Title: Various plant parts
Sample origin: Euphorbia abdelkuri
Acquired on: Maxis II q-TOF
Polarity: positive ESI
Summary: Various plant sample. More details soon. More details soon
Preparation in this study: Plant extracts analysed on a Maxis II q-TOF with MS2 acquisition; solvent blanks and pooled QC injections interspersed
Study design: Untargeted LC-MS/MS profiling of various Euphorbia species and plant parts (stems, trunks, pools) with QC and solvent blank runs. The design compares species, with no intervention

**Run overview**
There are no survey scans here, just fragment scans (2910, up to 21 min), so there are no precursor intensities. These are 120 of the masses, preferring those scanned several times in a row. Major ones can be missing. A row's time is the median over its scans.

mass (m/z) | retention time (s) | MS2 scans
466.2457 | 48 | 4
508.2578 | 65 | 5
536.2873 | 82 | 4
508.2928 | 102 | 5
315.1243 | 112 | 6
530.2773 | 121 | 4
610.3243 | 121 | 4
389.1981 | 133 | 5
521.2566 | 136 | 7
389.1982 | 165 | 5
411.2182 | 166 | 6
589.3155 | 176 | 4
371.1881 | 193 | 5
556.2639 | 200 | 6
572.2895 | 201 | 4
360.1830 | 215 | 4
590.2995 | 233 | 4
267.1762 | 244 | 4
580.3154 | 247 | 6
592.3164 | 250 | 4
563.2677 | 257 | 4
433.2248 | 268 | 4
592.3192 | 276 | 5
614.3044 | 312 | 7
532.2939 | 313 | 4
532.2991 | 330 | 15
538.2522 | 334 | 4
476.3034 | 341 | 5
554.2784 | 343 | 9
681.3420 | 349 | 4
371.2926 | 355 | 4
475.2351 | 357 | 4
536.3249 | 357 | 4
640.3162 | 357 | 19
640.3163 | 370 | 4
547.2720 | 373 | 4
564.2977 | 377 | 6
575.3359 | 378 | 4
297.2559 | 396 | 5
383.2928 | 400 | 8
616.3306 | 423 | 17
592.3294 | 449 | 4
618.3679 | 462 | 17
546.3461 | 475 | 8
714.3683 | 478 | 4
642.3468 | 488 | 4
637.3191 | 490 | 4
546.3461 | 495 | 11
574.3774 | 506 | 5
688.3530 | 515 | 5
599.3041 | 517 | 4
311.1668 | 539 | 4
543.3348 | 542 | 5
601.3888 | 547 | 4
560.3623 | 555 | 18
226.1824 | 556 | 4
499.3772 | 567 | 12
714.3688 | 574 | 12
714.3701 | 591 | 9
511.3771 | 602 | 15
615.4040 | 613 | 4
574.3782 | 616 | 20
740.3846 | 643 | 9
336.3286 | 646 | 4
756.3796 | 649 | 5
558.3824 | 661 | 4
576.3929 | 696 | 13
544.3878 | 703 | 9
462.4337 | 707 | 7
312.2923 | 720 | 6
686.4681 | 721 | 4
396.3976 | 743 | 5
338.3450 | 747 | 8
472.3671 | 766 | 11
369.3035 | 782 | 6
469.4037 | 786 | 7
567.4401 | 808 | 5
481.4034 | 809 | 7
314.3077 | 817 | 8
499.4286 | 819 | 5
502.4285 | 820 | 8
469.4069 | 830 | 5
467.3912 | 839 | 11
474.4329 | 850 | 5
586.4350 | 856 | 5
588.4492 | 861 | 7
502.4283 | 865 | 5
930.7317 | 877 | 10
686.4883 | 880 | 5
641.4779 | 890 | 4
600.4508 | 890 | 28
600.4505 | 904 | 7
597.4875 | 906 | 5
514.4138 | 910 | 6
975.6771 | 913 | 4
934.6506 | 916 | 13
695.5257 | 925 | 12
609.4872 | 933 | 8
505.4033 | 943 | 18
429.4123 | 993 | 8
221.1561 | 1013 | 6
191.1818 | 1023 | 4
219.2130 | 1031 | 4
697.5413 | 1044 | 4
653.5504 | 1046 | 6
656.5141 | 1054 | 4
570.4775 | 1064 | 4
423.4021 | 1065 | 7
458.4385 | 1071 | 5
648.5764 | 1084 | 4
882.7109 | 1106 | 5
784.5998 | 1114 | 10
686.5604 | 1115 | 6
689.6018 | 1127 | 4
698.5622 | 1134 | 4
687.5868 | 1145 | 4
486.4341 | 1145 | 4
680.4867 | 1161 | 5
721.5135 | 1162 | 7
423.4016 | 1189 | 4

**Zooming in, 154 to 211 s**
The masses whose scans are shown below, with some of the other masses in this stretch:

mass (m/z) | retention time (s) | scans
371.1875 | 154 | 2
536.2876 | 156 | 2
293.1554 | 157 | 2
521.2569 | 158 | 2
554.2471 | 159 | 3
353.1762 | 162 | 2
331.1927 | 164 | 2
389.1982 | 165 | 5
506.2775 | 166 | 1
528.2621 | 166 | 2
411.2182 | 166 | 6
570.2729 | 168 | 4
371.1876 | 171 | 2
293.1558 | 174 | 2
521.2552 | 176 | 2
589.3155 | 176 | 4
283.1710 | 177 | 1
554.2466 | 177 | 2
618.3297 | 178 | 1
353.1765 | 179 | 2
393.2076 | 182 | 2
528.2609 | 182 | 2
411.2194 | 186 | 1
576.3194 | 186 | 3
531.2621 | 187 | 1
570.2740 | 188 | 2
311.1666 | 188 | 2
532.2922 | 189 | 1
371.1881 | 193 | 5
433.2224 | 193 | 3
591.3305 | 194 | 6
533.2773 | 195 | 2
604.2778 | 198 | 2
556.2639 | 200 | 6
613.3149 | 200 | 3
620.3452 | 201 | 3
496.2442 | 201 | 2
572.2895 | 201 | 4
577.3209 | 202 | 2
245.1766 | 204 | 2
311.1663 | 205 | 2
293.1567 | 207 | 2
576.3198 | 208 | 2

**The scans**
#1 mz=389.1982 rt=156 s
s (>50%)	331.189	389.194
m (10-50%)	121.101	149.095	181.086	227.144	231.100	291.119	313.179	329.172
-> Likely formula C22H28O6 ([M+H]+, ion C22H29O6+). This scan alone may not settle the call. (p = 0.71).
Peaks:
121.101 C9H13+
149.095 C10H13O+
181.086 C10H13O3+
227.144 C16H19O+
231.100 C14H15O3+
291.119 C16H19O5+ (loss of C6H10O)
313.179 C20H25O3+ (loss of C2H4O3)
329.172 C20H25O4+ (loss of C2H4O2)
331.189 C20H27O4+ (loss of C2H2O2)
389.194 C22H29O6+ (precursor)

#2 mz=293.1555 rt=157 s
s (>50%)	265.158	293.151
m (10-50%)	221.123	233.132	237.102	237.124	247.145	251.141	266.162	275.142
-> Precursor loses H2O to 275.142, CO to 265.158, C2H4O2 to 233.132. Candidate ion formulas, none certain: C20H21O2+ 0.78. Under C20H21O2+: fragment formulas: 275.142 C20H19O+, 265.158 C19H21O+, 251.141 C18H19O+, 247.145 C19H19+, 233.132 C18H17+.

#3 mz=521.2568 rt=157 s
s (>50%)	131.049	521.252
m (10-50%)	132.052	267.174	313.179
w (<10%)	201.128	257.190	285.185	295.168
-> Ion formula probably C31H37O7+. This scan alone may not settle the call. (p = 0.52).
Peaks:
131.049 C9H7O+
201.128 C14H17O+
257.190 C18H25O+
267.174 C19H23O+
285.185 C19H25O2+
313.179 C20H25O3+
521.252 C31H37O7+ (precursor)

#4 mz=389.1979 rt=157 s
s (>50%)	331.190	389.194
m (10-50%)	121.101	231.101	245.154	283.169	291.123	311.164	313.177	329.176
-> Likely formula C22H28O6 ([M+H]+, ion C22H29O6+). This scan alone may not settle the call. (p = 0.72).
Peaks:
121.101 C9H13+
231.101 C14H15O3+
245.154 C16H21O2+
283.169 C19H23O2+
291.123 C16H19O5+ (loss of C6H10O)
311.164 C20H23O3+ (loss of C2H6O3)
313.177 C20H25O3+ (loss of C2H4O3)
329.176 C20H25O4+ (loss of C2H4O2)
331.190 C20H27O4+ (loss of C2H2O2)
389.194 C22H29O6+ (precursor)

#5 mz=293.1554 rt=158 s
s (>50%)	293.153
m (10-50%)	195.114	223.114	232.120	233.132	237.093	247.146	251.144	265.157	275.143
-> Ion formula probably C20H21O2+. Possibly formed in the source. (p = 0.52).
Peaks:
223.114 C16H15O+ (loss of C4H6O)
233.132 C18H17+ (loss of C2H4O2)
237.093 C16H13O2+ (loss of C4H8)
247.146 C19H19+ (loss of CH2O2)
251.144 C18H19O+ (loss of C2H2O)
265.157 C19H21O+ (loss of CO)
275.143 C20H19O+ (loss of H2O)
293.153 C20H21O2+ (precursor)

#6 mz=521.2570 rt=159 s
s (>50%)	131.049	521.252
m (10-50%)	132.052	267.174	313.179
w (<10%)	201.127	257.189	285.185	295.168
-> Ion formula probably C31H37O7+. This scan alone may not settle the call. (p = 0.55).
Peaks:
131.049 C9H7O+
201.127 C14H17O+
257.189 C18H25O+
267.174 C19H23O+
285.185 C19H25O2+
313.179 C20H25O3+
521.252 C31H37O7+ (precursor)

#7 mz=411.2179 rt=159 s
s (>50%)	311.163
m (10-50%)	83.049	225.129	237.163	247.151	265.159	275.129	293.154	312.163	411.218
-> The ion is C25H31O5+. (p = 0.95).
Peaks:
83.049 C5H7O+
225.129 C16H17O+
237.163 C18H21+
247.151 C12H23O5+
265.159 C19H21O+
275.129 C16H19O4+
293.154 C20H21O2+
311.163 C20H23O3+
411.218 C25H31O5+ (precursor)

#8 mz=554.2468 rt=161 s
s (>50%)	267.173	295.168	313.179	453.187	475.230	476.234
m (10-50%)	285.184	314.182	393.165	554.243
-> Candidate ion formulas, none certain: C23H40NO14+ 0.23.

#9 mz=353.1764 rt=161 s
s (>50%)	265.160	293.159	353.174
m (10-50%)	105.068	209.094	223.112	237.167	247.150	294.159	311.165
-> Precursor loses C2H2O to 311.165.

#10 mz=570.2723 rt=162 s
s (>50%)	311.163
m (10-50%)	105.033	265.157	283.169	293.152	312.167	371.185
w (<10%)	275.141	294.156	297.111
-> Likely formula C31H36O9 ([M+NH4]+, ion C31H40NO9+). (p = 0.95).
Peaks:
105.033 C7H5O+
265.157 C19H21O+
275.141 C20H19O+
283.169 C19H23O2+
293.152 C20H21O2+
297.111 C18H17O4+
311.163 C20H23O3+
371.185 C22H27O5+

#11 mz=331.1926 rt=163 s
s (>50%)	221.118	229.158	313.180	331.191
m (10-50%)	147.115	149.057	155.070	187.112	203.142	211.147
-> Ion formula probably C20H27O4+. (p = 0.80).
Peaks:
147.115 C11H15+
155.070 C8H11O3+
187.112 C13H15O+
203.142 C14H19O+
211.147 C16H19+
221.118 C13H17O3+
229.158 C16H21O+
313.180 C20H25O3+ (loss of H2O)
331.191 C20H27O4+ (precursor)

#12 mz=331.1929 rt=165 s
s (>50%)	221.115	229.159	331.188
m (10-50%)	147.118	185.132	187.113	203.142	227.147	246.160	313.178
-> Ion formula probably C20H27O4+. (p = 0.80).
Peaks:
147.118 C11H15+
185.132 C14H17+
187.113 C13H15O+
203.142 C14H19O+
221.115 C13H17O3+
229.159 C16H21O+
313.178 C20H25O3+ (loss of H2O)
331.188 C20H27O4+ (precursor)

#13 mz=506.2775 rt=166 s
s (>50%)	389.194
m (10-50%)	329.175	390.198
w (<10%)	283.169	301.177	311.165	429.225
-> Likely formula C27H36O8 ([M+NH4]+, ion C27H40NO8+). (p = 0.93).
Peaks:
283.169 C19H23O2+
301.177 C19H25O3+
311.165 C20H23O3+
329.175 C20H25O4+
389.194 C22H29O6+
429.225 C25H33O6+ (loss of C2H7NO2)

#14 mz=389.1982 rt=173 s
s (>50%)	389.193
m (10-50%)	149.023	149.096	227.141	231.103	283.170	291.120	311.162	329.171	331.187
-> Likely formula C22H28O6 ([M+H]+, ion C22H29O6+). (p = 0.74).
Peaks:
149.023 C8H5O3+
149.096 C10H13O+
227.141 C16H19O+
231.103 C14H15O3+
283.170 C19H23O2+
291.120 C16H19O5+ (loss of C6H10O)
311.162 C20H23O3+ (loss of C2H6O3)
329.171 C20H25O4+ (loss of C2H4O2)
331.187 C20H27O4+ (loss of C2H2O2)
389.193 C22H29O6+ (precursor)

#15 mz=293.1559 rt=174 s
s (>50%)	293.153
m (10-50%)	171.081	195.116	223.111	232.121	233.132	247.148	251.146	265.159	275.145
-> Precursor loses H2O to 275.145, CO to 265.159, C2H2O to 251.146. Candidate ion formulas, none certain: C20H21O2+ 0.60. Under C20H21O2+: fragment formulas: 275.145 C20H19O+, 265.159 C19H21O+, 247.148 C19H19+, 233.132 C18H17+, 223.111 C16H15O+, 195.116 C15H15+, 171.081 C12H11O+.

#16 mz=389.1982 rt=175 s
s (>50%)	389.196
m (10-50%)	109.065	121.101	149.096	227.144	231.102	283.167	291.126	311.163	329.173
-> Likely formula C22H28O6 ([M+H]+, ion C22H29O6+). (p = 0.74).
Peaks:
109.065 C7H9O+
121.101 C9H13+
149.096 C10H13O+
227.144 C16H19O+
231.102 C14H15O3+
283.167 C19H23O2+
311.163 C20H23O3+ (loss of C2H6O3)
329.173 C20H25O4+ (loss of C2H4O2)
389.196 C22H29O6+ (precursor)

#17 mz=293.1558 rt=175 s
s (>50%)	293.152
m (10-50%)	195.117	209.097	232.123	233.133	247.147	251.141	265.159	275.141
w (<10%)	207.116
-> Ion formula probably C20H21O2+. (p = 0.58).
Peaks:
195.117 C15H15+ (loss of C5H6O2)
207.116 C16H15+ (loss of C4H6O2)
209.097 C15H13O+ (loss of C5H8O)
233.133 C18H17+ (loss of C2H4O2)
247.147 C19H19+ (loss of CH2O2)
251.141 C18H19O+ (loss of C2H2O)
265.159 C19H21O+ (loss of CO)
275.141 C20H19O+ (loss of H2O)
293.152 C20H21O2+ (precursor)

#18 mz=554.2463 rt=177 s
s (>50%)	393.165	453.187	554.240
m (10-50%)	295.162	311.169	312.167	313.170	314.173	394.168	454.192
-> Candidate ion formulas, none certain: C23H40NO14+ 0.18.

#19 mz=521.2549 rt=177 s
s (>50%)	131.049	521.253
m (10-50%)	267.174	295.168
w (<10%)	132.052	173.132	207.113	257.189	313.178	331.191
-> The ion is C31H37O7+. (p = 0.96). Likely class: Prenol lipids. This scan alone may not settle the call.
Peaks:
131.049 C9H7O+
173.132 C13H17+
257.189 C18H25O+
267.174 C19H23O+
313.178 C20H25O3+
331.191 C20H27O4+
521.253 C31H37O7+ (precursor)

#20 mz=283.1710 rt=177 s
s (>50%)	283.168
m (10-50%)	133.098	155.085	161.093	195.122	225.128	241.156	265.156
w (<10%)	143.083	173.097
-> Ion formula probably C19H23O2+.

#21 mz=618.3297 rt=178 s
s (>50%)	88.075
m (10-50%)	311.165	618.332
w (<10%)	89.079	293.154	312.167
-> Low-mass fragments fit 88.075 C4H10NO+. Candidate ion formulas, none certain: C33H48NO10+ 0.14.

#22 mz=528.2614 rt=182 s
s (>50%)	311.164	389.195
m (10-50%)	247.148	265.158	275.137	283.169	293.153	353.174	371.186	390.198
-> The ion is C29H38NO8+. This scan alone may not settle the call. (p = 0.98).
Peaks:
247.148 C19H19+
265.158 C19H21O+
283.169 C19H23O2+
293.153 C20H21O2+
311.164 C20H23O3+
353.174 C22H25O4+
371.186 C22H27O5+
389.195 C22H29O6+

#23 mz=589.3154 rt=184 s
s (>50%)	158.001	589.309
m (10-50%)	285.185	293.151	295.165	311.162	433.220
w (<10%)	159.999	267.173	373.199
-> Candidate ion formulas, none certain: C36H45O7+ 0.37.

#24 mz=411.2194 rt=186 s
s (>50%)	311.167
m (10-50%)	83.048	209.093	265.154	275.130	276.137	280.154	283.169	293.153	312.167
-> The ion is C25H31O5+.

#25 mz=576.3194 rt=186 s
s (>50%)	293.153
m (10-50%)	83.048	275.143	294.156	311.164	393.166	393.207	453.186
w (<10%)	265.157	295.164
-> Likely formula C31H42O9 ([M+NH4]+, ion C31H46NO9+). This scan alone may not settle the call. (p = 0.92).
Chance of each structure for C31H42O9 [M+NH4]+:
CC=C(C)C(=O)OCC1(C)C2C3C=C(COC(C)=O)CC4(O)C(=O)C(C)=CC4C3(O)C(C)CC21OC(=O)C(C)C (0.31)
CC=C(C)C(=O)OC12CC(C)C3(O)C(C=C(COC(C)=O)CC4(O)C(=O)C(C)=CC43)C1C2(C)COC(=O)C(C)C (0.10)
other (0.59)
Peaks:
83.048 C5H7O+
265.157 C19H21O+
275.143 C20H19O+
293.153 C20H21O2+
311.164 C20H23O3+
393.207 C18H33O9+

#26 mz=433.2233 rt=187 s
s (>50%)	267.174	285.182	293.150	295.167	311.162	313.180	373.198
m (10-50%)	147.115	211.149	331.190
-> Ion formula probably C24H33O7+. (p = 0.83).
Peaks:
147.115 C11H15+
211.149 C16H19+
267.174 C19H23O+
285.182 C19H25O2+
311.162 C20H23O3+
313.180 C20H25O3+
331.190 C20H27O4+
373.198 C22H29O5+ (loss of C2H4O2)

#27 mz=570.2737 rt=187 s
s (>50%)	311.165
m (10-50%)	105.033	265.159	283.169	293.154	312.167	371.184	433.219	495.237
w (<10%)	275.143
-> Likely formula C31H36O9 ([M+NH4]+, ion C31H40NO9+). (p = 0.95).
Peaks:
105.033 C7H5O+
265.159 C19H21O+
275.143 C20H19O+
283.169 C19H23O2+
293.154 C20H21O2+
311.165 C20H23O3+
371.184 C22H27O5+
433.219 C24H33O7+
495.237 C29H35O7+ (loss of C2H5NO2)

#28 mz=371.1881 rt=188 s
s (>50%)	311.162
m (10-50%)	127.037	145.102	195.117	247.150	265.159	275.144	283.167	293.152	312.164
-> The ion is C22H27O5+. (p = 0.98).
Peaks:
127.037 C6H7O3+
145.102 C11H13+
195.117 C15H15+
247.150 C19H19+
265.159 C19H21O+
275.144 C20H19O+
283.167 C19H23O2+ (loss of C3H4O3)
293.152 C20H21O2+ (loss of C2H6O3)
311.162 C20H23O3+ (loss of C2H4O2)

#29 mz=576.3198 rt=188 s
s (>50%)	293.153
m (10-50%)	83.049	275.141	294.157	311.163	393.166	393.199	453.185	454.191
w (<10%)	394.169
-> Likely formula C31H42O9 ([M+NH4]+, ion C31H46NO9+). (p = 0.91). Likely class: Prenol lipids.
Chance of each structure for C31H42O9 [M+NH4]+:
CC=C(C)C(=O)OCC1(C)C2C3C=C(COC(C)=O)CC4(O)C(=O)C(C)=CC4C3(O)C(C)CC21OC(=O)C(C)C (0.17)
CC=C(C)C(=O)OC12CC(C)C3(O)C(C=C(COC(C)=O)CC4(O)C(=O)C(C)=CC43)C1C2(C)COC(=O)C(C)C (0.11)
other (0.72)
Peaks:
83.049 C5H7O+
275.141 C20H19O+
293.153 C20H21O2+
311.163 C20H23O3+

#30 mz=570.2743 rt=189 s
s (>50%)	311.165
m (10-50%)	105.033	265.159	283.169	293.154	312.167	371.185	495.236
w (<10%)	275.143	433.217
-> Likely formula C31H36O9 ([M+NH4]+, ion C31H40NO9+). (p = 0.95).
Peaks:
105.033 C7H5O+
265.159 C19H21O+
275.143 C20H19O+
283.169 C19H23O2+
293.154 C20H21O2+
311.165 C20H23O3+
371.185 C22H27O5+
433.217 C24H33O7+
495.236 C29H35O7+ (loss of C2H5NO2)

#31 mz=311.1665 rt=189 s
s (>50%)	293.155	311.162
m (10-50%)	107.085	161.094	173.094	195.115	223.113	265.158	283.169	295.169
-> Ion formula probably C20H23O3+. (p = 0.76).
Peaks:
107.085 C8H11+
161.094 C11H13O+
173.094 C12H13O+
195.115 C15H15+
223.113 C16H15O+ (loss of C4H8O2)
265.158 C19H21O+ (loss of CH2O2)
283.169 C19H23O2+ (loss of CO)
293.155 C20H21O2+ (loss of H2O)
311.162 C20H23O3+ (precursor)

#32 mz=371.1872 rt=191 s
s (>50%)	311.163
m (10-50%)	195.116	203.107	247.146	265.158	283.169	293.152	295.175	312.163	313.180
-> The ion is C22H27O5+. (p = 0.98).
Peaks:
195.116 C15H15+
203.107 C13H15O2+
247.146 C19H19+
265.158 C19H21O+
283.169 C19H23O2+ (loss of C3H4O3)
293.152 C20H21O2+ (loss of C2H6O3)
311.163 C20H23O3+ (loss of C2H4O2)
313.180 C20H25O3+ (loss of C2H2O2)

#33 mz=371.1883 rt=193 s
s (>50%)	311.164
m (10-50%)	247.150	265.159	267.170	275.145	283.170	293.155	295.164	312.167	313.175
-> The ion is C22H27O5+. This scan alone may not settle the call. (p = 0.96).
Peaks:
247.150 C19H19+
265.159 C19H21O+
275.145 C20H19O+
283.170 C19H23O2+ (loss of C3H4O3)
293.155 C20H21O2+ (loss of C2H6O3)
311.164 C20H23O3+ (loss of C2H4O2)

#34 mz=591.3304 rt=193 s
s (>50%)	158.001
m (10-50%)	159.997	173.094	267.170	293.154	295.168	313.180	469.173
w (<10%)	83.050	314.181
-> Ion formula probably C31H47N2O9+. This ion alone may not settle the call. (p = 0.82).
Peaks:
83.050 C5H7O+
173.094 C12H13O+
267.170 C14H23N2O3+
293.154 C20H21O2+
313.180 C20H25O3+

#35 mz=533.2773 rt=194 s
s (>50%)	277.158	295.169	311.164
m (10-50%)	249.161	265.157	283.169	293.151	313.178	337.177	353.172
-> Ion formula probably C29H41O9+. This ion alone may not settle the call. (p = 0.87).
Peaks:
249.161 C19H21+
265.157 C19H21O+
277.158 C20H21O+
283.169 C19H23O2+
293.151 C20H21O2+
311.164 C20H23O3+
313.178 C20H25O3+
337.177 C22H25O3+
353.172 C22H25O4+

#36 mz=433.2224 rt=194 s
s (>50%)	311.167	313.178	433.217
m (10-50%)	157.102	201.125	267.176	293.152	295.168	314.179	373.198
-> Ion formula probably C24H33O7+. (p = 0.82).
Peaks:
157.102 C12H13+
201.125 C14H17O+
267.176 C19H23O+
311.167 C20H23O3+
313.178 C20H25O3+
373.198 C22H29O5+ (loss of C2H4O2)
433.217 C24H33O7+ (precursor)

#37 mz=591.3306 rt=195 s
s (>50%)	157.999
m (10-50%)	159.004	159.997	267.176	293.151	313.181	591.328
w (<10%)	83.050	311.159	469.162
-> Ion formula probably C31H47N2O9+. This ion alone may not settle the call. (p = 0.86).
Peaks:
83.050 C5H7O+
267.176 C19H23O+
311.159 C15H23N2O5+
313.181 C20H25O3+
591.328 C31H47N2O9+ (precursor)

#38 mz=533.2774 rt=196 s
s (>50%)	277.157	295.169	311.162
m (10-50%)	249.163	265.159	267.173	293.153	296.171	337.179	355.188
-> Ion formula probably C29H41O9+. This ion alone may not settle the call. (p = 0.89).
Peaks:
249.163 C19H21+
265.159 C19H21O+
267.173 C19H23O+
277.157 C20H21O+
293.153 C20H21O2+
311.162 C20H23O3+
337.179 C22H25O3+
355.188 C22H27O4+

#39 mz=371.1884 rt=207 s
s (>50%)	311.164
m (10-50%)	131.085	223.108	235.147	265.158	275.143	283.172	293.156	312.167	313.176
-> The ion is C22H27O5+. (p = 0.98).
Peaks:
131.085 C10H11+
235.147 C18H19+
265.158 C19H21O+
275.143 C20H19O+
283.172 C19H23O2+ (loss of C3H4O3)
293.156 C20H21O2+ (loss of C2H6O3)
311.164 C20H23O3+ (loss of C2H4O2)
313.176 C20H25O3+ (loss of C2H2O2)

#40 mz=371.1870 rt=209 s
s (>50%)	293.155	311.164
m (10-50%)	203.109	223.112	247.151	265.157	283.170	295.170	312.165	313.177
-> The ion is C22H27O5+. (p = 0.98).
Peaks:
223.112 C16H15O+
265.157 C19H21O+
283.170 C19H23O2+ (loss of C3H4O3)
293.155 C20H21O2+ (loss of C2H6O3)
311.164 C20H23O3+ (loss of C2H4O2)
313.177 C20H25O3+ (loss of C2H2O2)

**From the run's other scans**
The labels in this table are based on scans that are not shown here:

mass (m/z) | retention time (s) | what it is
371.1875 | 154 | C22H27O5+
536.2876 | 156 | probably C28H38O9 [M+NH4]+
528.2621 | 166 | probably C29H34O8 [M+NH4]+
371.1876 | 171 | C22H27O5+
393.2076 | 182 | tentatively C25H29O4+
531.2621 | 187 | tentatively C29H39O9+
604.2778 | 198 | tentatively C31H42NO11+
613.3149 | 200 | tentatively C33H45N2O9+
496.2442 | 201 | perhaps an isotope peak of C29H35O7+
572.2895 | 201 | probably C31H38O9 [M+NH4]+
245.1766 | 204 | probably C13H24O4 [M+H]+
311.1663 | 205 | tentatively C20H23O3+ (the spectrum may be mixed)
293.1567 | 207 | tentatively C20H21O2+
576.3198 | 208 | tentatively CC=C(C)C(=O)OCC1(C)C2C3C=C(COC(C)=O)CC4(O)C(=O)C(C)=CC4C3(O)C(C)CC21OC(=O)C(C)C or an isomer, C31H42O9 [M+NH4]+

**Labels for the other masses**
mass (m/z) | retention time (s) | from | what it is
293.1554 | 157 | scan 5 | tentatively C20H21O2+
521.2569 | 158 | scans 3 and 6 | tentatively C31H37O7+
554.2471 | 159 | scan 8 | unassigned
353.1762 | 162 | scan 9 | unassigned
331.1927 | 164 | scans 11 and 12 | tentatively C20H27O4+
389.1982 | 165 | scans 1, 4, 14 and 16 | probably C22H28O6 [M+H]+
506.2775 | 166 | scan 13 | probably C27H36O8 [M+NH4]+
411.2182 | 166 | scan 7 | C25H31O5+
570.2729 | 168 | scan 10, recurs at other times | probably C31H36O9 [M+NH4]+ (perhaps background, or a peak's tail)
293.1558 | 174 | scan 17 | tentatively C20H21O2+
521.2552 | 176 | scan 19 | probably C31H37O7+
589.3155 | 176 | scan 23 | unassigned
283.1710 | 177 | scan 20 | tentatively C19H23O2+
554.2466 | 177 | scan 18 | unassigned
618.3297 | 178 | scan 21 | unassigned
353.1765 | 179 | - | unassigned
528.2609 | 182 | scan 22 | probably C29H38NO8+
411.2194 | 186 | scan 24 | probably C25H31O5+
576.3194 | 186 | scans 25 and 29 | probably C31H42O9 [M+NH4]+
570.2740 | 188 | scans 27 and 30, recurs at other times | probably C31H36O9 [M+NH4]+ (perhaps background, or a peak's tail)
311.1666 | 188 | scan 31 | tentatively C20H23O3+
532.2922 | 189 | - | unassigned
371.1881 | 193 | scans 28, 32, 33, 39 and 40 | C22H27O5+
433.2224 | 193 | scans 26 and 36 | tentatively C24H33O7+
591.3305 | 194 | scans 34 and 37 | tentatively C31H47N2O9+
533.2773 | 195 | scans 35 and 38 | tentatively C29H41O9+
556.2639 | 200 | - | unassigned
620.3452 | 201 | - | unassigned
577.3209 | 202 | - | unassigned